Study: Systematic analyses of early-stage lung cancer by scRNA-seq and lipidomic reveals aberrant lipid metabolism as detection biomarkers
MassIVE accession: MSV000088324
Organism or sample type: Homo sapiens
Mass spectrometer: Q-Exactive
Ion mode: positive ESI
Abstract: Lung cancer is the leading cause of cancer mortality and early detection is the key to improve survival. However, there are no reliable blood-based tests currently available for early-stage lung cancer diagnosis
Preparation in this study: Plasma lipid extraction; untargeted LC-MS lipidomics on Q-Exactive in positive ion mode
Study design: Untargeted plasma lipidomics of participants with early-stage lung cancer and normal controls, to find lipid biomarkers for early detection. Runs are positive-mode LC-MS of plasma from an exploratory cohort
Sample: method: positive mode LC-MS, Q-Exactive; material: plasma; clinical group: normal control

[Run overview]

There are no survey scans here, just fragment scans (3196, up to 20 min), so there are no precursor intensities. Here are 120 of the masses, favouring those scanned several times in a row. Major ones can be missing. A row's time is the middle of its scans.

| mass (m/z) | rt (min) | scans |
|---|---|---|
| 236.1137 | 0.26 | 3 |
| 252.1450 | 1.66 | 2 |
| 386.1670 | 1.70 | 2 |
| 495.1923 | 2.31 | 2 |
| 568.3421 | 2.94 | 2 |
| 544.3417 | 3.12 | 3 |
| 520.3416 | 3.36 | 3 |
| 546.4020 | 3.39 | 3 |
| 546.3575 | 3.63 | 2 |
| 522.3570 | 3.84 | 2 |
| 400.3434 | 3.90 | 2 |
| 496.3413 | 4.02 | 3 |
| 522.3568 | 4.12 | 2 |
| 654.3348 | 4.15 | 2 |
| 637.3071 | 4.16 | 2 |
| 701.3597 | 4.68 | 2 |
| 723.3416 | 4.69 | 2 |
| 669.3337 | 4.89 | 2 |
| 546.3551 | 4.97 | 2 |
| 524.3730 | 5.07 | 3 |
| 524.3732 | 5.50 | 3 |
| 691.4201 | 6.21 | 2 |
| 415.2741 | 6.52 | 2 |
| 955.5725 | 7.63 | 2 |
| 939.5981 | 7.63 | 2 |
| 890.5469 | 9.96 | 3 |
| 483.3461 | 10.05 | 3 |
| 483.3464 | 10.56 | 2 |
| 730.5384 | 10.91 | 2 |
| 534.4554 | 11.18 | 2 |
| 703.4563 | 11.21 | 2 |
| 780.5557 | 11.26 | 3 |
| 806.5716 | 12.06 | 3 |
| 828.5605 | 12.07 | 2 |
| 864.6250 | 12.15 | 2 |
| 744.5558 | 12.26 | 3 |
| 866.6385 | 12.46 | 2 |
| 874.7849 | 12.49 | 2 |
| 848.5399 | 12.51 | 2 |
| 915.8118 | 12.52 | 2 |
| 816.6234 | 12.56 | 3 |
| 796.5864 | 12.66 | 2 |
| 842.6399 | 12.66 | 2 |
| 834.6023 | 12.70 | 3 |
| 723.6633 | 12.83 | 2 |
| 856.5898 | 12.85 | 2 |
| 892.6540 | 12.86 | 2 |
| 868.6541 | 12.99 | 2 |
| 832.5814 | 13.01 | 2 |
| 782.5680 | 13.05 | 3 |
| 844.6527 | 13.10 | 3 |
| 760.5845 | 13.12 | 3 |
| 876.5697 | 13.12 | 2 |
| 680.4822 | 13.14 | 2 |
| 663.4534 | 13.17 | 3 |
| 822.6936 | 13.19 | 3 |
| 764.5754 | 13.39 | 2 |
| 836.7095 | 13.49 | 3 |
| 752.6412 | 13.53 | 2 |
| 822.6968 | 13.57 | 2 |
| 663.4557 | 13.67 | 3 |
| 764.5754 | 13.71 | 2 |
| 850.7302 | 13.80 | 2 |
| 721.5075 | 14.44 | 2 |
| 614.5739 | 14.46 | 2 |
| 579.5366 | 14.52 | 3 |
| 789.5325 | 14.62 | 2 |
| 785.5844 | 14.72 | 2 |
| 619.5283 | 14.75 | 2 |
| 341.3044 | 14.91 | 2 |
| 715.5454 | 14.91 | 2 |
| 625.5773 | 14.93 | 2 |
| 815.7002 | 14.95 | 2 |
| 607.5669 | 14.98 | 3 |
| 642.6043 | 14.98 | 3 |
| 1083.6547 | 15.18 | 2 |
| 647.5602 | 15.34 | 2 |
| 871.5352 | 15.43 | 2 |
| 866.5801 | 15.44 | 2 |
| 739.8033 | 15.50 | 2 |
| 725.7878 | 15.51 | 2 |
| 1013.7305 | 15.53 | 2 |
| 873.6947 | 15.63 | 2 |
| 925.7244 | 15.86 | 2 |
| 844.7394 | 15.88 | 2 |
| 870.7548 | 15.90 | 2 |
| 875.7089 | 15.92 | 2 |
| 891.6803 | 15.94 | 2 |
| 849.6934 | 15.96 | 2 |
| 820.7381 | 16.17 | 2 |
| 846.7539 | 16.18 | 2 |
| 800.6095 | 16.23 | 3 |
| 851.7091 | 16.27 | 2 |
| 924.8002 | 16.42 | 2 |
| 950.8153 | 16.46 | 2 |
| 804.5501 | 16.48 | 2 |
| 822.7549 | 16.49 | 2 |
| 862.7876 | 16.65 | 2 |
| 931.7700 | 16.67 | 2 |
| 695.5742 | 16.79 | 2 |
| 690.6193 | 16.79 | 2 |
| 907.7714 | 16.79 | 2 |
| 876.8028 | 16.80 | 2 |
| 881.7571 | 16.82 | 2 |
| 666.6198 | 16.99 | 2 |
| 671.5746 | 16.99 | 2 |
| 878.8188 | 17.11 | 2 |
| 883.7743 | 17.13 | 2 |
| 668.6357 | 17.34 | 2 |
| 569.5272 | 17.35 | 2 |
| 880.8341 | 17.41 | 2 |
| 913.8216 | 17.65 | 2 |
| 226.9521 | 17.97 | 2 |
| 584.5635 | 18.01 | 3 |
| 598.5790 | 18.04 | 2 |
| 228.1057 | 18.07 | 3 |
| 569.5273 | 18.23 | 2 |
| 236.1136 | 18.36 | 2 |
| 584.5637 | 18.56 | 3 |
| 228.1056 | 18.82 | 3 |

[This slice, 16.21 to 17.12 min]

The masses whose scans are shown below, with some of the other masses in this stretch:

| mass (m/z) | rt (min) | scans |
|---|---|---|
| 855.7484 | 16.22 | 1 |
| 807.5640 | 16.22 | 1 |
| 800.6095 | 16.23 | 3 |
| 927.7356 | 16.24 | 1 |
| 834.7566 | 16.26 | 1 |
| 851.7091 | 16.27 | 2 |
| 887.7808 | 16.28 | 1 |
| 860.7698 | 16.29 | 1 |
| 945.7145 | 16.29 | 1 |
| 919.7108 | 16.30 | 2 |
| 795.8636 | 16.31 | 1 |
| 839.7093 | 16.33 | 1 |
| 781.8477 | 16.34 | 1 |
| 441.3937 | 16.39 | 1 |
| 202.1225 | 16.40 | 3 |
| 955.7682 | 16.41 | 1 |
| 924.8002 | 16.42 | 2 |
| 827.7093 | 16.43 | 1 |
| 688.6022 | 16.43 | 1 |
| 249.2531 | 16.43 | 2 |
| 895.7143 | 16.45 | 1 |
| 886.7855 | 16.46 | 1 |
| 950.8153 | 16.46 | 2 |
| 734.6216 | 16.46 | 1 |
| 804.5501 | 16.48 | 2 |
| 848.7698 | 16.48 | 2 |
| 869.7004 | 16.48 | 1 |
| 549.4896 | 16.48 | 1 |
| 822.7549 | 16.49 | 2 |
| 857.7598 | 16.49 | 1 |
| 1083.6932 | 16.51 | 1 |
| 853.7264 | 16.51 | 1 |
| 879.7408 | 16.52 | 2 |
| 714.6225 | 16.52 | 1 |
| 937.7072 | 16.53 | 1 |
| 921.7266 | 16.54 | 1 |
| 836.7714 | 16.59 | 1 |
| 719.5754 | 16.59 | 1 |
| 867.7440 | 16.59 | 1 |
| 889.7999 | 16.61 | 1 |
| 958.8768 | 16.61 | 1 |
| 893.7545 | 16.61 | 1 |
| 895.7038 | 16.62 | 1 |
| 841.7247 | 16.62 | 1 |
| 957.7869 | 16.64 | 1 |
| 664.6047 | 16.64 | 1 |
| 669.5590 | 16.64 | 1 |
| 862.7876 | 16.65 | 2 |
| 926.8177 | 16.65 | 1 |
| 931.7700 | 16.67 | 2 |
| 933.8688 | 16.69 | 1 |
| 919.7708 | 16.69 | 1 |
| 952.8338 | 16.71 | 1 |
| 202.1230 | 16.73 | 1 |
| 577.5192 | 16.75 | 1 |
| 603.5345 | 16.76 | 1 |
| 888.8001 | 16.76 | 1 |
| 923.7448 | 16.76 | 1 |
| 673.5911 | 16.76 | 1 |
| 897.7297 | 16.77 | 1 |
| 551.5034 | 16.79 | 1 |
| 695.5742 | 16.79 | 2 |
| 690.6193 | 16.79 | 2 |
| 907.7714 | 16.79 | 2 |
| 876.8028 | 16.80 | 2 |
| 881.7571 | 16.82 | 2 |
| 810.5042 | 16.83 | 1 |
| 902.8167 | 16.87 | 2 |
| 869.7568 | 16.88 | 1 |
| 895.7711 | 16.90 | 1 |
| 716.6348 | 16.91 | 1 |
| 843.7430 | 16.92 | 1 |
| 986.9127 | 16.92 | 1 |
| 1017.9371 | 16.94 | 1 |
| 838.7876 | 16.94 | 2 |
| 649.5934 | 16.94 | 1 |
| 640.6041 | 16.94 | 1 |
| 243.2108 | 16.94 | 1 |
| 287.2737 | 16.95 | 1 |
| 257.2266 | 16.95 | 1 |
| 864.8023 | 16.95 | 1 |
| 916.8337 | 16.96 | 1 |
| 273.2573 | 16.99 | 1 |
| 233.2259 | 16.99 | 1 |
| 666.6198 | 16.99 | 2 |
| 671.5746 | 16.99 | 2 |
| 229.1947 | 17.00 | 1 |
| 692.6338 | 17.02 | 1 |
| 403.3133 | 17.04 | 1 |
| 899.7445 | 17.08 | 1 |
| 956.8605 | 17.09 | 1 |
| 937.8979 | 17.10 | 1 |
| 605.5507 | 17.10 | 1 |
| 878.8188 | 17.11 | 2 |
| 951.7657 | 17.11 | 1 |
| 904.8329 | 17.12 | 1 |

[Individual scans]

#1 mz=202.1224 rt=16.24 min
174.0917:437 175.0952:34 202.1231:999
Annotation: [M+H]+ of C13H15NO; best candidate, uncertain: 6-ethoxy-2,4-dimethylquinoline, CCOc1ccc2nc(C)cc(C)c2c1. Class: Quinolines and derivatives.
Fragment ions:
202.1231 C13H16NO+ (precursor)
174.0917 C11H12NO+ (C2H4 lost)
Ranked candidates for C13H15NO [M+H]+:
0.67 6-ethoxy-2,4-dimethylquinoline, CCOc1ccc2nc(C)cc(C)c2c1
0.33 something else

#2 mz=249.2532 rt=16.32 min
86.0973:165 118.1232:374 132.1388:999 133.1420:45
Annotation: By mass alone: 132.1388 C7H18NO+, 118.1232 C6H16NO+. No confident formula. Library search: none.

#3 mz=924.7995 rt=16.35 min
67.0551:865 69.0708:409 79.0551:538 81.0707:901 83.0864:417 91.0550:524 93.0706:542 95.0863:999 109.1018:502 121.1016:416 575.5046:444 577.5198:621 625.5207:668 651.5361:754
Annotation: [M+NH4]+ of TG 56:6, C59H102O6 (rule-based lipid annotation). Only the total of carbons and double bonds is known.
Fragment ions:
651.5361 C43H71O4+
625.5207 C41H69O4+
577.5198 C37H69O4+
575.5046 C37H67O4+
121.1016 C9H13+
109.1018 C8H13+
95.0863 C7H11+
93.0706 C7H9+
91.0550 C7H7+
83.0864 C6H11+
81.0707 C6H9+
79.0551 C6H7+
69.0708 C5H9+
67.0551 C5H7+

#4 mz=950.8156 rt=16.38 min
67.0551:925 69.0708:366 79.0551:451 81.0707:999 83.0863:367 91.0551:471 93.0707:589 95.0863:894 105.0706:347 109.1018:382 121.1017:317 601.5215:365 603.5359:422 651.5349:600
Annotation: Lipid: TG 58:7 (C61H104O6, [M+NH4]+).
Fragment ions:
651.5349 C43H71O4+
603.5359 C39H71O4+
601.5215 C39H69O4+
121.1017 C9H13+
109.1018 C8H13+
105.0706 C8H9+
95.0863 C7H11+
93.0707 C7H9+
91.0551 C7H7+
83.0863 C6H11+
81.0707 C6H9+
79.0551 C6H7+
69.0708 C5H9+
67.0551 C5H7+

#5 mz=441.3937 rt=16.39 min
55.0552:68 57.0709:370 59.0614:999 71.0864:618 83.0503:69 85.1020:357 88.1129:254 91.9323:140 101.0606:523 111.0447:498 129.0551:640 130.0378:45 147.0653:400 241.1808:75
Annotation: Likely formula C27H52O4 ([M+H]+, ion C27H53O4+). Class: Fatty Acyls.
Fragment ions:
241.1808 C14H25O3+
147.0653 C6H11O4+
129.0551 C6H9O3+
111.0447 C6H7O2+
101.0606 C5H9O2+
85.1020 C6H13+
83.0503 C5H7O+
71.0864 C5H11+
57.0709 C4H9+
55.0552 C4H7+
Ranked candidates for C27H52O4 [M+H]+:
0.14 CCCCCCCCCCCCCOC(=O)CCCCC(=O)OCCCCCCCC (in silico)
0.86 something else

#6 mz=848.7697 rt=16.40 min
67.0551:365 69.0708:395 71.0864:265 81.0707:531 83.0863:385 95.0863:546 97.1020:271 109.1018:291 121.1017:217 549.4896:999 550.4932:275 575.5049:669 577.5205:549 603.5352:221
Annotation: Lipid: TG 50:2 (C53H98O6, [M+NH4]+). Only the total of carbons and double bonds is known.
Fragment ions:
603.5352 C39H71O4+
577.5205 C37H69O4+
575.5049 C37H67O4+
549.4896 C35H65O4+
121.1017 C9H13+
109.1018 C8H13+
97.1020 C7H13+
95.0863 C7H11+
83.0863 C6H11+
81.0707 C6H9+
71.0864 C5H11+
69.0708 C5H9+
67.0551 C5H7+

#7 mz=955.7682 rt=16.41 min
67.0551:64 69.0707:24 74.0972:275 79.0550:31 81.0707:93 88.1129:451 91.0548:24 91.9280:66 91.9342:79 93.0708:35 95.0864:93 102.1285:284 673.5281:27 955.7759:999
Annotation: Appears at about the same time as scan 4, and together they fit one molecule, C61H104O6, as [M+NH4]+ there and [M+Na]+ here. That would make the ion C61H104NaO6+.

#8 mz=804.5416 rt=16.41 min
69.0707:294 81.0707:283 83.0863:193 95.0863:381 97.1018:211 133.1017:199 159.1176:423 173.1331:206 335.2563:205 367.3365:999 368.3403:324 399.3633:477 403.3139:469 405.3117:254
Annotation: By mass alone: 173.1331 C13H17+, 159.1176 C12H15+, 133.1017 C10H13+, 97.1018 C7H13+, 95.0863 C7H11+, 83.0863 C6H11+, 81.0707 C6H9+, 69.0707 C5H9+. No confident formula. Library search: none.

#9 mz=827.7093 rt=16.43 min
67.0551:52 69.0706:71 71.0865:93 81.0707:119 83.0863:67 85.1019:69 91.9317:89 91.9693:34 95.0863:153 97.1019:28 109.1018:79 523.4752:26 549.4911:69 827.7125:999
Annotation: Likely formula C51H96O6 ([M+Na]+, ion C51H96NaO6+). Class: Glycerolipids.
Fragment ions:
827.7125 C51H96NaO6+ (precursor)
109.1018 C8H13+
97.1019 C7H13+
95.0863 C7H11+
85.1019 C6H13+
83.0863 C6H11+
81.0707 C6H9+
71.0865 C5H11+
69.0706 C5H9+
67.0551 C5H7+

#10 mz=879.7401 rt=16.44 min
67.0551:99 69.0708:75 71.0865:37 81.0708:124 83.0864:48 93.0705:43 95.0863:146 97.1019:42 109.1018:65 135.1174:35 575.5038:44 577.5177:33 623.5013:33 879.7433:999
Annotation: Likely formula C55H100O6 ([M+Na]+, ion C55H100NaO6+). Class: Glycerolipids.
Fragment ions:
879.7433 C55H100NaO6+ (precursor)
623.5013 C39H68NaO4+
577.5177 C35H70NaO4+
135.1174 C10H15+
109.1018 C8H13+
97.1019 C7H13+
95.0863 C7H11+
93.0705 C7H9+
83.0864 C6H11+
81.0708 C6H9+
71.0865 C5H11+
69.0708 C5H9+
67.0551 C5H7+

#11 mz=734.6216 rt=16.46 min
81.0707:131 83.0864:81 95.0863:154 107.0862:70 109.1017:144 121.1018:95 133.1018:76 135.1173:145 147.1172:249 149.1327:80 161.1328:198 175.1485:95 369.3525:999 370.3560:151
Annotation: By mass alone: 161.1328 C12H17+, 149.1327 C11H17+, 147.1172 C11H15+, 135.1173 C10H15+, 133.1018 C10H13+, 121.1018 C9H13+, 109.1017 C8H13+, 107.0862 C8H11+, 95.0863 C7H11+, 83.0864 C6H11+, 81.0707 C6H9+. No confident formula. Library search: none.

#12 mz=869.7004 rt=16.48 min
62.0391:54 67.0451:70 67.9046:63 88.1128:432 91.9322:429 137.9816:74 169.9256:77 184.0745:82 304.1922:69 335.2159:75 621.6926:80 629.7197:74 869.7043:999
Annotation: Elutes with scan 6, and the two masses fit one molecule, C53H98O6, as [M+NH4]+ there and [M+K]+ here. So this ion is probably C53H98KO6+.

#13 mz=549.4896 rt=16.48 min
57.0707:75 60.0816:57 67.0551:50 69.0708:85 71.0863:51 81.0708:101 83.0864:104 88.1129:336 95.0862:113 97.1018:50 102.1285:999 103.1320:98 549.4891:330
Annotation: Composition C35H65O4+; not identified further. A better scan would help confirm this. Much of the strong signal is not assigned to this ion.

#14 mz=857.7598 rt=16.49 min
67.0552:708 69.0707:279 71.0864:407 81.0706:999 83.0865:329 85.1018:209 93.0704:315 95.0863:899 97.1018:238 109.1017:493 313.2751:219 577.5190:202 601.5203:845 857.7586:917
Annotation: Elutes with scan 10, and together they fit one molecule, C55H100O6, as [M+Na]+ there and [M+H]+ here. So this ion is probably C55H101O6+.
Fragment ions:
857.7586 C55H101O6+ (precursor)
601.5203 C39H69O4+
577.5190 C37H69O4+
313.2751 C19H37O3+
109.1017 C8H13+
97.1018 C7H13+
95.0863 C7H11+
93.0704 C7H9+
85.1018 C6H13+
83.0865 C6H11+
81.0706 C6H9+
71.0864 C5H11+
69.0707 C5H9+
67.0552 C5H7+

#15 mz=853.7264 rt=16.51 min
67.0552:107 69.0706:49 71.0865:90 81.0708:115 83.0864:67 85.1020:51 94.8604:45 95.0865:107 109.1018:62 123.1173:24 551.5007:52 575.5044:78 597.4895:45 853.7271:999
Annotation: Elutes with scan 6, and together they fit one molecule, C53H98O6, as [M+NH4]+ there and [M+Na]+ here. That would make the ion C53H98NaO6+.
Fragment ions:
853.7271 C53H98NaO6+ (precursor)
597.4895 C37H66NaO4+
123.1173 C9H15+
109.1018 C8H13+
95.0865 C7H11+
85.1020 C6H13+
83.0864 C6H11+
81.0708 C6H9+
71.0865 C5H11+
69.0706 C5H9+
67.0552 C5H7+

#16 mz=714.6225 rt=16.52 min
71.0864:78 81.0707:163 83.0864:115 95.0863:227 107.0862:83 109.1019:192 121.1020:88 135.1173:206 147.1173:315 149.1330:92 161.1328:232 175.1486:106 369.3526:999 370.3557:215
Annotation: CE 22:6, C49H76O2, [M+NH4]+; cholesteryl ester by its class-specific fragments. Double-bond position and branching are not determined.
Fragment ions:
369.3526 C27H45+
175.1486 C13H19+
161.1328 C12H17+
149.1330 C11H17+
147.1173 C11H15+
135.1173 C10H15+
121.1020 C9H13+
109.1019 C8H13+
107.0862 C8H11+
95.0863 C7H11+
83.0864 C6H11+
81.0707 C6H9+
71.0864 C5H11+

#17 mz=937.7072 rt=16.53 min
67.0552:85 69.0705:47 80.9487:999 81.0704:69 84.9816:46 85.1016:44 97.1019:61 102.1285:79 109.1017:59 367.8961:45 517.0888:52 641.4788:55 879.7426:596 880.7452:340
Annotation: By mass alone: 109.1017 C8H13+, 102.1285 C6H16N+, 97.1019 C7H13+, 81.0704 C6H9+, 67.0552 C5H7+. No confident formula. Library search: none.

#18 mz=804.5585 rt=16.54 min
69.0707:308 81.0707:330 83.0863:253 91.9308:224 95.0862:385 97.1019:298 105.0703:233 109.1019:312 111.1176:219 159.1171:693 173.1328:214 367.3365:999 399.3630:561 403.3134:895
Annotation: By mass alone: 173.1328 C13H17+, 159.1171 C12H15+, 111.1176 C8H15+, 109.1019 C8H13+, 105.0703 C8H9+, 97.1019 C7H13+, 95.0862 C7H11+, 83.0863 C6H11+, 81.0707 C6H9+, 69.0707 C5H9+. No confident formula. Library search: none.

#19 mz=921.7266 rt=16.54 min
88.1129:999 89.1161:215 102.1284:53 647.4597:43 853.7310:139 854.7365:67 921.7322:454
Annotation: By mass alone: 102.1284 C6H16N+, 88.1129 C5H14N+. No confident formula. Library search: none.

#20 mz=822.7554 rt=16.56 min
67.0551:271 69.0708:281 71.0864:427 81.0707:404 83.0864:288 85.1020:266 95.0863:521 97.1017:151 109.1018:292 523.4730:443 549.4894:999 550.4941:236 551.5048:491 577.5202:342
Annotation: Comes out with scan 9, and together they fit one molecule, C51H96O6, as [M+Na]+ there and [M+NH4]+ here. triacylglycerol; TG 48:1; C51H96O6; [M+NH4]+.
Fragment ions:
577.5202 C37H69O4+
551.5048 C35H67O4+
549.4894 C35H65O4+
523.4730 C33H63O4+
109.1018 C8H13+
97.1017 C7H13+
95.0863 C7H11+
85.1020 C6H13+
83.0864 C6H11+
81.0707 C6H9+
71.0864 C5H11+
69.0708 C5H9+
67.0551 C5H7+

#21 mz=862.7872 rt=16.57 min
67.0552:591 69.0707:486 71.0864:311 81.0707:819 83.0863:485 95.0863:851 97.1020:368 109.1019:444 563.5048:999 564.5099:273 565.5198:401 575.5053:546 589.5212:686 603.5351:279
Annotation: Level 3: TG 51:2 | C54H100O6 | [M+NH4]+. Only the total of carbons and double bonds is known.
Fragment ions:
603.5351 C39H71O4+
589.5212 C38H69O4+
575.5053 C37H67O4+
565.5198 C36H69O4+
563.5048 C36H67O4+
109.1019 C8H13+
97.1020 C7H13+
95.0863 C7H11+
83.0863 C6H11+
81.0707 C6H9+
71.0864 C5H11+
69.0707 C5H9+
67.0552 C5H7+

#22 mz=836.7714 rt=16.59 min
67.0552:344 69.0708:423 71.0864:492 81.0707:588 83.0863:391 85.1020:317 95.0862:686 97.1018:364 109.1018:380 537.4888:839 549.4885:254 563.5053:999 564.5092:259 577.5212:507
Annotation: triacylglycerol; TG 49:1; C52H98O6; [M+NH4]+. Sum composition; the individual chains are not resolved.
Fragment ions:
577.5212 C37H69O4+
563.5053 C36H67O4+
549.4885 C35H65O4+
537.4888 C34H65O4+
109.1018 C8H13+
97.1018 C7H13+
95.0862 C7H11+
85.1020 C6H13+
83.0863 C6H11+
81.0707 C6H9+
71.0864 C5H11+
69.0708 C5H9+
67.0552 C5H7+

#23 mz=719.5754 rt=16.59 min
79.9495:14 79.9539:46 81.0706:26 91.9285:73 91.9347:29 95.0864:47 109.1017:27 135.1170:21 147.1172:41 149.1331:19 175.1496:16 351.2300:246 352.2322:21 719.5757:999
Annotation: Comes out with scan 16, and the two masses fit one molecule, C49H76O2, as [M+NH4]+ there and [M+Na]+ here. Likely the lipid CE 22:6 (C49H76O2, [M+Na]+).
Fragment ions:
719.5757 C49H76NaO2+ (precursor)
351.2300 C22H32NaO2+
175.1496 C13H19+
149.1331 C11H17+
147.1172 C11H15+
135.1170 C10H15+
109.1017 C8H13+
95.0864 C7H11+
81.0706 C6H9+

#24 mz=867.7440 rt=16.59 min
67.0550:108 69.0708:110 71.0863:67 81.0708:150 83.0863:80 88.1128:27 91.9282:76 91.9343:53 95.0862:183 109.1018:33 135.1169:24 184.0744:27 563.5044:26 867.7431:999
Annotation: Elutes with scan 21, and together they fit one molecule, C54H100O6, as [M+NH4]+ there and [M+Na]+ here. The ion is then C54H100NaO6+.
Fragment ions:
867.7431 C54H100NaO6+ (precursor)
135.1169 C10H15+
109.1018 C8H13+
95.0862 C7H11+
83.0863 C6H11+
81.0708 C6H9+
71.0863 C5H11+
69.0708 C5H9+
67.0550 C5H7+

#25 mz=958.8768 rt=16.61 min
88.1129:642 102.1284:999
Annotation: Ion formula probably C61H116NO6+. A better scan would help confirm this.

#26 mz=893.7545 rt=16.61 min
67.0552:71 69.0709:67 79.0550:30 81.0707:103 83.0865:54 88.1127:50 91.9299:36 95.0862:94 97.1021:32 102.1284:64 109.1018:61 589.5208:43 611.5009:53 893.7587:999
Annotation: Ion formula probably C56H102NaO6+.
Fragment ions:
893.7587 C56H102NaO6+ (precursor)
611.5009 C38H68NaO4+
109.1018 C8H13+
97.1021 C7H13+
95.0862 C7H11+
83.0865 C6H11+
81.0707 C6H9+
79.0550 C6H7+
69.0709 C5H9+
67.0552 C5H7+

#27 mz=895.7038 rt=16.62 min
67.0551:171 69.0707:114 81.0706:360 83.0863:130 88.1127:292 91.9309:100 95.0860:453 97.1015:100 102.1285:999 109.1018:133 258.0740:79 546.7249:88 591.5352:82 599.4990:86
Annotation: By mass alone: 109.1018 C8H13+, 102.1285 C6H16N+, 97.1015 C7H13+, 95.0860 C7H11+, 88.1127 C5H14N+, 83.0863 C6H11+, 81.0706 C6H9+, 69.0707 C5H9+, 67.0551 C5H7+. No confident formula. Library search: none.

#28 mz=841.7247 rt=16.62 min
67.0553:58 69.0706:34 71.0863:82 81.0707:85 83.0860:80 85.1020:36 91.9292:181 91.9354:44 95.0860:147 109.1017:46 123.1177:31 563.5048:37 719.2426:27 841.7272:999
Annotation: Elutes with scan 22, and the two masses fit one molecule, C52H98O6, as [M+NH4]+ there and [M+Na]+ here. That would make the ion C52H98NaO6+.
Fragment ions:
841.7272 C52H98NaO6+ (precursor)
123.1177 C9H15+
109.1017 C8H13+
95.0860 C7H11+
85.1020 C6H13+
83.0860 C6H11+
81.0707 C6H9+
71.0863 C5H11+
69.0706 C5H9+
67.0553 C5H7+

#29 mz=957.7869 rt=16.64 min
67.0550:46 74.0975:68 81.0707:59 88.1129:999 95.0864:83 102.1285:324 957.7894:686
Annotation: Composition C61H106NaO6+; not identified further. Another ion of the same compound would help confirm this. Much of the strong signal is not assigned to this ion.

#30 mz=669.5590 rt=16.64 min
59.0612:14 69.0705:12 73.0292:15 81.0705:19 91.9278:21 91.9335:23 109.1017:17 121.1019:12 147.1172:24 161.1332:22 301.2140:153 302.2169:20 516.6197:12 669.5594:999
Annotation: Likely the lipid CE 18:3 (C45H74O2, [M+Na]+).
Fragment ions:
669.5594 C45H74NaO2+ (precursor)
301.2140 C18H30NaO2+
161.1332 C12H17+
147.1172 C11H15+
121.1019 C9H13+
109.1017 C8H13+
81.0705 C6H9+
73.0292 C3H5O2+
69.0705 C5H9+

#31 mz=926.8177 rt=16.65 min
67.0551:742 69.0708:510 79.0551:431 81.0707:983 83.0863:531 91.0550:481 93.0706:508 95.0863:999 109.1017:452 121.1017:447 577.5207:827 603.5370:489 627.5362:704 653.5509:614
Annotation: triacylglycerol; TG 56:5; C59H104O6; [M+NH4]+. Only the total of carbons and double bonds is known.
Fragment ions:
653.5509 C43H73O4+
627.5362 C41H71O4+
603.5370 C39H71O4+
577.5207 C37H69O4+
121.1017 C9H13+
109.1017 C8H13+
95.0863 C7H11+
93.0706 C7H9+
91.0550 C7H7+
83.0863 C6H11+
81.0707 C6H9+
79.0551 C6H7+
69.0708 C5H9+
67.0551 C5H7+

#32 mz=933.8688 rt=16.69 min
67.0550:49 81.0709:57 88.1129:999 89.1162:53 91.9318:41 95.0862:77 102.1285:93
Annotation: Ion formula probably C59H114NO6+. Class: Glycerolipids. The selected precursor is its M+1 isotope peak.

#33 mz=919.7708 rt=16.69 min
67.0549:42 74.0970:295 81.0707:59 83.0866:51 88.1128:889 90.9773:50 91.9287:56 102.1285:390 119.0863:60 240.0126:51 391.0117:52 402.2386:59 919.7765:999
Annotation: Ion formula probably C58H104NaO6+. Another ion of the same compound would help confirm this. Much of the strong signal is not assigned to this ion.

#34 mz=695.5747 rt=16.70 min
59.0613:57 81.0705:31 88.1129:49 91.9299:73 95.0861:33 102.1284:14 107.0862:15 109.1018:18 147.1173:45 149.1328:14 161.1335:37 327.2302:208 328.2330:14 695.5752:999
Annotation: A weak lead: CE 20:4, C47H76O2, [M+Na]+.
Fragment ions:
695.5752 C47H76NaO2+ (precursor)
327.2302 C20H32NaO2+
161.1335 C12H17+
149.1328 C11H17+
147.1173 C11H15+
109.1018 C8H13+
107.0862 C8H11+
95.0861 C7H11+
81.0705 C6H9+

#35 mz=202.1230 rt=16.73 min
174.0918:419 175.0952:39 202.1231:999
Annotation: [M+H]+ of C13H15NO; best candidate, uncertain: 6-ethoxy-2,4-dimethylquinoline, CCOc1ccc2nc(C)cc(C)c2c1.
Fragment ions:
202.1231 C13H16NO+ (precursor)
174.0918 C11H12NO+ (C2H4 lost)
Ranked candidates for C13H15NO [M+H]+:
0.66 6-ethoxy-2,4-dimethylquinoline, CCOc1ccc2nc(C)cc(C)c2c1
0.34 something else

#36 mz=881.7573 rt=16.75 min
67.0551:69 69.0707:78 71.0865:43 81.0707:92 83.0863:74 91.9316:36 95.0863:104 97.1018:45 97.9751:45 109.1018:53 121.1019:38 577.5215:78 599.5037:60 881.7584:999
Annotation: Likely formula C55H102O6 ([M+Na]+, ion C55H102NaO6+). Class: Glycerolipids.
Fragment ions:
881.7584 C55H102NaO6+ (precursor)
121.1019 C9H13+
109.1018 C8H13+
97.1018 C7H13+
95.0863 C7H11+
83.0863 C6H11+
81.0707 C6H9+
71.0865 C5H11+
69.0707 C5H9+
67.0551 C5H7+

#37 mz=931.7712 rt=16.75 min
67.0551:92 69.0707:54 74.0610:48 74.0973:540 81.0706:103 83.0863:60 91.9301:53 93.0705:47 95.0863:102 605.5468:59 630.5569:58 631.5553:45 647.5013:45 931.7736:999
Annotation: Comes out with scan 31, and together they fit one molecule, C59H104O6, as [M+NH4]+ there and [M+Na]+ here. So this ion is probably C59H104NaO6+.

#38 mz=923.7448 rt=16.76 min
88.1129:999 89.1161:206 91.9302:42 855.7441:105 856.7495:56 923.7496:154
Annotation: Ion formula probably C57H104KO6+. Another ion of the same compound would help confirm this. Much of the strong signal is not assigned to this ion.

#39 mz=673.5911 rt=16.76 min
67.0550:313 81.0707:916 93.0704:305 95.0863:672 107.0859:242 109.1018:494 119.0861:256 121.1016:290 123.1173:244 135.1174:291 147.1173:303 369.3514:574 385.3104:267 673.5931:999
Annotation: Comes out with scan 34, and the two masses fit one molecule, C47H76O2, as [M+Na]+ there and [M+H]+ here. Likely the lipid CE 20:4 (C47H76O2, [M+H]+).
Fragment ions:
673.5931 C47H77O2+ (precursor)
385.3104 C26H41O2+
147.1173 C11H15+
135.1174 C10H15+
123.1173 C9H15+
121.1016 C9H13+
119.0861 C9H11+
109.1018 C8H13+
107.0859 C8H11+
95.0863 C7H11+
93.0704 C7H9+
81.0707 C6H9+
67.0550 C5H7+

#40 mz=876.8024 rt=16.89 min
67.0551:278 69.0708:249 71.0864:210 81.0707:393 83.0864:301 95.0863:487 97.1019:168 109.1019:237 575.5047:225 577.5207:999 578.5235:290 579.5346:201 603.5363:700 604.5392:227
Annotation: Elutes with scan 36, and together they fit one molecule, C55H102O6, as [M+Na]+ there and [M+NH4]+ here. Lipid: TG 52:2 (C55H102O6, [M+NH4]+).
Fragment ions:
603.5363 C39H71O4+
579.5346 C37H71O4+
577.5207 C37H69O4+
575.5047 C37H67O4+
109.1019 C8H13+
97.1019 C7H13+
95.0863 C7H11+
83.0864 C6H11+
81.0707 C6H9+
71.0864 C5H11+
69.0708 C5H9+
67.0551 C5H7+

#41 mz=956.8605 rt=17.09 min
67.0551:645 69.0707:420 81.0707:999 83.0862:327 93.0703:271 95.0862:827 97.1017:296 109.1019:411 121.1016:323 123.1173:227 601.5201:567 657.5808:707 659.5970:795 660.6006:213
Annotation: Likely formula C61H110O6 ([M+NH4]+, ion C61H114NO6+). Class: Glycerolipids.
Fragment ions:
659.5970 C43H79O4+
601.5201 C39H69O4+
123.1173 C9H15+
121.1016 C9H13+
109.1019 C8H13+
97.1017 C7H13+
95.0862 C7H11+
93.0703 C7H9+
83.0862 C6H11+
81.0707 C6H9+
69.0707 C5H9+
67.0551 C5H7+

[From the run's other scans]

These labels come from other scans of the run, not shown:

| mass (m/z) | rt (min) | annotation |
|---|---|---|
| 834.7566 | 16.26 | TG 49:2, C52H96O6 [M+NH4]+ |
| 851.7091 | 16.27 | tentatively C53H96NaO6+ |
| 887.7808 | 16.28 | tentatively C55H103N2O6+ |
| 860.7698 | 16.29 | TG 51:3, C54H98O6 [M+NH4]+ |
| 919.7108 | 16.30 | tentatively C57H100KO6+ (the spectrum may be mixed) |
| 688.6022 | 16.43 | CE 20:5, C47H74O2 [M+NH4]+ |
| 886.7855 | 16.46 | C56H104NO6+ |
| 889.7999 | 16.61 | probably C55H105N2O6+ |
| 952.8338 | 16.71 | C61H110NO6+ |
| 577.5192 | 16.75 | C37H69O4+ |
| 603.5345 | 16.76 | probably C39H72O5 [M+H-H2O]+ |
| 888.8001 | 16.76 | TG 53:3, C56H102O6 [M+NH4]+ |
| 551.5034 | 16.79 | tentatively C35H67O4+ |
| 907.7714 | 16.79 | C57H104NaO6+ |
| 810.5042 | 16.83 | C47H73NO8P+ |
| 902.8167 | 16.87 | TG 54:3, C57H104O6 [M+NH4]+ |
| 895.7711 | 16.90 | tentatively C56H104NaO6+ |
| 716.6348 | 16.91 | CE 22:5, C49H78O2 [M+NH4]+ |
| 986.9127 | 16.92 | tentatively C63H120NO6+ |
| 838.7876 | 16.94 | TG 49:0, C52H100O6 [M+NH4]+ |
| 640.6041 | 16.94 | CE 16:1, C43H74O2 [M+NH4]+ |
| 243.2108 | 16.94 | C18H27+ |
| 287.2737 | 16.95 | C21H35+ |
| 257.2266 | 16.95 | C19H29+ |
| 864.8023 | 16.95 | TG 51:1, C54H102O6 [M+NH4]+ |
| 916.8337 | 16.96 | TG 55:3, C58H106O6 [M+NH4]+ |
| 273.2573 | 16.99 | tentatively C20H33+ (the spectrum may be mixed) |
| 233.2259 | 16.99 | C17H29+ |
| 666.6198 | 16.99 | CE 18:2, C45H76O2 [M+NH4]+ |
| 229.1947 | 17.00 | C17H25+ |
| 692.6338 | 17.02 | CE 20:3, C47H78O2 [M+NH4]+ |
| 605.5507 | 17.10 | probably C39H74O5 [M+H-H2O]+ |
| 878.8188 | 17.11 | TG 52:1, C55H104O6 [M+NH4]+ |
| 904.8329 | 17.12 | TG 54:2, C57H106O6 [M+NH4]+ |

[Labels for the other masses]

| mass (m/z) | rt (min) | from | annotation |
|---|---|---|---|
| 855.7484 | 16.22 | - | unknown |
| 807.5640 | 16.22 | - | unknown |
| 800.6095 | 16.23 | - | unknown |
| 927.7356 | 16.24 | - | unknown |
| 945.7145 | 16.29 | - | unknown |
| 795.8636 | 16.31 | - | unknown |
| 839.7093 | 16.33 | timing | probably [M+Na]+ of the molecule that gives 834.7566 (TG 49:2) |
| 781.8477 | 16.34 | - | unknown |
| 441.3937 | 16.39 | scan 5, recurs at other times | probably C27H52O4 [M+H]+ (perhaps background, or a peak's tail) |
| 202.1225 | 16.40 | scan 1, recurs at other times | tentatively 6-ethoxy-2,4-dimethylquinoline, C13H15NO [M+H]+ (perhaps background, or a peak's tail) |
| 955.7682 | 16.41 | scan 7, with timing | probably [M+Na]+ of the molecule that gives 950.8153 (TG 58:7) |
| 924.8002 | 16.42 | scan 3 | TG 56:6, C59H102O6 [M+NH4]+ |
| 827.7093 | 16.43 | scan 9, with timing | probably [M+Na]+ of the molecule that gives 822.7549 (TG 48:1) |
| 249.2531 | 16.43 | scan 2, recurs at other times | unknown (perhaps background, or a peak's tail) |
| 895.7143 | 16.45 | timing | probably [M+K]+ of the molecule that gives 857.7598 (C55H100O6) |
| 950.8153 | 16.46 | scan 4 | TG 58:7, C61H104O6 [M+NH4]+ |
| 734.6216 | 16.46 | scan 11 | unknown |
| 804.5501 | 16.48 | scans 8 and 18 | unknown |
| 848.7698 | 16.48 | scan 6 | TG 50:2, C53H98O6 [M+NH4]+ |
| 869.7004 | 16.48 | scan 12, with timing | probably [M+K]+ of the molecule that gives 848.7698 (TG 50:2) |
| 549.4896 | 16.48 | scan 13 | probably C35H65O4+ (the spectrum may be mixed) |
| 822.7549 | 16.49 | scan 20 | TG 48:1, C51H96O6 [M+NH4]+ |
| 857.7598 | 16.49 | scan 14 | probably C55H100O6 [M+H]+ |
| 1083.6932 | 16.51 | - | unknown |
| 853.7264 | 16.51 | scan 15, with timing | probably [M+Na]+ of the molecule that gives 848.7698 (TG 50:2) |
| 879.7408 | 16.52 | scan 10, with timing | probably [M+Na]+ of the molecule that gives 857.7598 (C55H100O6) |
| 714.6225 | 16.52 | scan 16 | CE 22:6, C49H76O2 [M+NH4]+ |
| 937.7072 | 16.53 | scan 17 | unknown |
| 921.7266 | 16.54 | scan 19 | unknown |
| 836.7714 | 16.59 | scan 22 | TG 49:1, C52H98O6 [M+NH4]+ |
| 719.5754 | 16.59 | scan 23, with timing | probably [M+Na]+ of the molecule that gives 714.6225 (CE 22:6) |
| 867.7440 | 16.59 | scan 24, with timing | probably [M+Na]+ of the molecule that gives 862.7876 (TG 51:2) |
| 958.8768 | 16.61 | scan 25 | tentatively C61H116NO6+ |
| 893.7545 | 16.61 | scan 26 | tentatively C56H102NaO6+ |
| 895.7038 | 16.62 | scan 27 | unknown |
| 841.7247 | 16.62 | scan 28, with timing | probably [M+Na]+ of the molecule that gives 836.7714 (TG 49:1) |
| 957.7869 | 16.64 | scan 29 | probably C61H106NaO6+ (the spectrum may be mixed) |
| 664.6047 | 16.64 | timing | probably [M+NH4]+ of the molecule that gives 669.5590 (likely CE 18:3) |
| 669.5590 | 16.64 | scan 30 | likely CE 18:3, C45H74O2 [M+Na]+ |
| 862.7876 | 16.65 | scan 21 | TG 51:2, C54H100O6 [M+NH4]+ |
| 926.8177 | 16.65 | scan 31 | TG 56:5, C59H104O6 [M+NH4]+ |
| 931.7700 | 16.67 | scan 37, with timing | probably [M+Na]+ of the molecule that gives 926.8177 (TG 56:5) |
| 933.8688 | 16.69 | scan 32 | perhaps an isotope peak of C59H114NO6+ |
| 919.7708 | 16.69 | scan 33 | tentatively C58H104NaO6+ (the spectrum may be mixed) |
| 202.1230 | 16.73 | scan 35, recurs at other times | tentatively 6-ethoxy-2,4-dimethylquinoline, C13H15NO [M+H]+ (perhaps background, or a peak's tail) |
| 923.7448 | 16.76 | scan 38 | tentatively C57H104KO6+ (the spectrum may be mixed) |
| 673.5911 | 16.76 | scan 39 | likely CE 20:4, C47H76O2 [M+H]+ |
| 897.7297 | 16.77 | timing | probably [M+K]+ of the molecule that gives 876.8028 (TG 52:2) |
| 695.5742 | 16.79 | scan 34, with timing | probably [M+Na]+ of the molecule that gives 673.5911 (likely CE 20:4) |
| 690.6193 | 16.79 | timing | probably [M+NH4]+ of the molecule that gives 673.5911 (likely CE 20:4) |
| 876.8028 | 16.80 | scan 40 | TG 52:2, C55H102O6 [M+NH4]+ |
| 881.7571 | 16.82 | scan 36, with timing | probably [M+Na]+ of the molecule that gives 876.8028 (TG 52:2) |
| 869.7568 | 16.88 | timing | probably [M+Na]+ of the molecule that gives 864.8023 (TG 51:1) |
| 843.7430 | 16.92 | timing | probably [M+Na]+ of the molecule that gives 838.7876 (TG 49:0) |
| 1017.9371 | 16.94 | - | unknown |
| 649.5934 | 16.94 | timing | probably [M+H]+ of the molecule that gives 666.6198 (CE 18:2) |
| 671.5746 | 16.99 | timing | probably [M+Na]+ of the molecule that gives 666.6198 (CE 18:2) |
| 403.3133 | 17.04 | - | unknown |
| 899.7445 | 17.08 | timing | probably [M+K]+ of the molecule that gives 878.8188 (TG 52:1) |
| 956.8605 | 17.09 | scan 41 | probably C61H110O6 [M+NH4]+ |
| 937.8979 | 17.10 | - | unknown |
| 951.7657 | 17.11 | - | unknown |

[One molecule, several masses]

- At 16.26 min, 2 masses probably come from one molecule, TG 49:2 (C52H96O6): 834.7566 [M+NH4]+ and 839.7093 [M+Na]+.
- At 16.46 min, 2 masses probably come from one molecule, TG 58:7 (C61H104O6): 950.8153 [M+NH4]+ and 955.7682 [M+Na]+.
- At 16.48 min, 3 masses probably come from one molecule, TG 50:2 (C53H98O6): 848.7698 [M+NH4]+, 853.7264 [M+Na]+ and 869.7004 [M+K]+.
- At 16.49 min, 2 masses probably come from one molecule, TG 48:1 (C51H96O6): 822.7549 [M+NH4]+ and 827.7093 [M+Na]+.
- At 16.49 min, 3 masses probably come from one molecule, C55H100O6: 857.7598 [M+H]+, 879.7408 [M+Na]+ and 895.7143 [M+K]+.
- At 16.52 min, 2 masses probably come from one molecule, CE 22:6 (C49H76O2): 714.6225 [M+NH4]+ and 719.5754 [M+Na]+.
- At 16.59 min, 2 masses probably come from one molecule, TG 49:1 (C52H98O6): 836.7714 [M+NH4]+ and 841.7247 [M+Na]+.
- At 16.64 min, 2 masses probably come from one molecule, likely CE 18:3 (C45H74O2): 669.5590 [M+Na]+ and 664.6047 [M+NH4]+.
- At 16.65 min, 2 masses probably come from one molecule, TG 51:2 (C54H100O6): 862.7876 [M+NH4]+ and 867.7440 [M+Na]+.
- At 16.65 min, 2 masses probably come from one molecule, TG 56:5 (C59H104O6): 926.8177 [M+NH4]+ and 931.7700 [M+Na]+.
- At 16.76 min, 3 masses probably come from one molecule, likely CE 20:4 (C47H76O2): 673.5911 [M+H]+, 695.5742 [M+Na]+ and 690.6193 [M+NH4]+.
- At 16.80 min, 3 masses probably come from one molecule, TG 52:2 (C55H102O6): 876.8028 [M+NH4]+, 881.7571 [M+Na]+ and 897.7297 [M+K]+.
- At 16.94 min, 2 masses probably come from one molecule, TG 49:0 (C52H100O6): 838.7876 [M+NH4]+ and 843.7430 [M+Na]+.
- At 16.95 min, 2 masses probably come from one molecule, TG 51:1 (C54H102O6): 864.8023 [M+NH4]+ and 869.7568 [M+Na]+.
- At 16.99 min, 3 masses probably come from one molecule, CE 18:2 (C45H76O2): 666.6198 [M+NH4]+, 649.5934 [M+H]+ and 671.5746 [M+Na]+.
- At 17.11 min, 2 masses probably come from one molecule, TG 52:1 (C55H104O6): 878.8188 [M+NH4]+ and 899.7445 [M+K]+.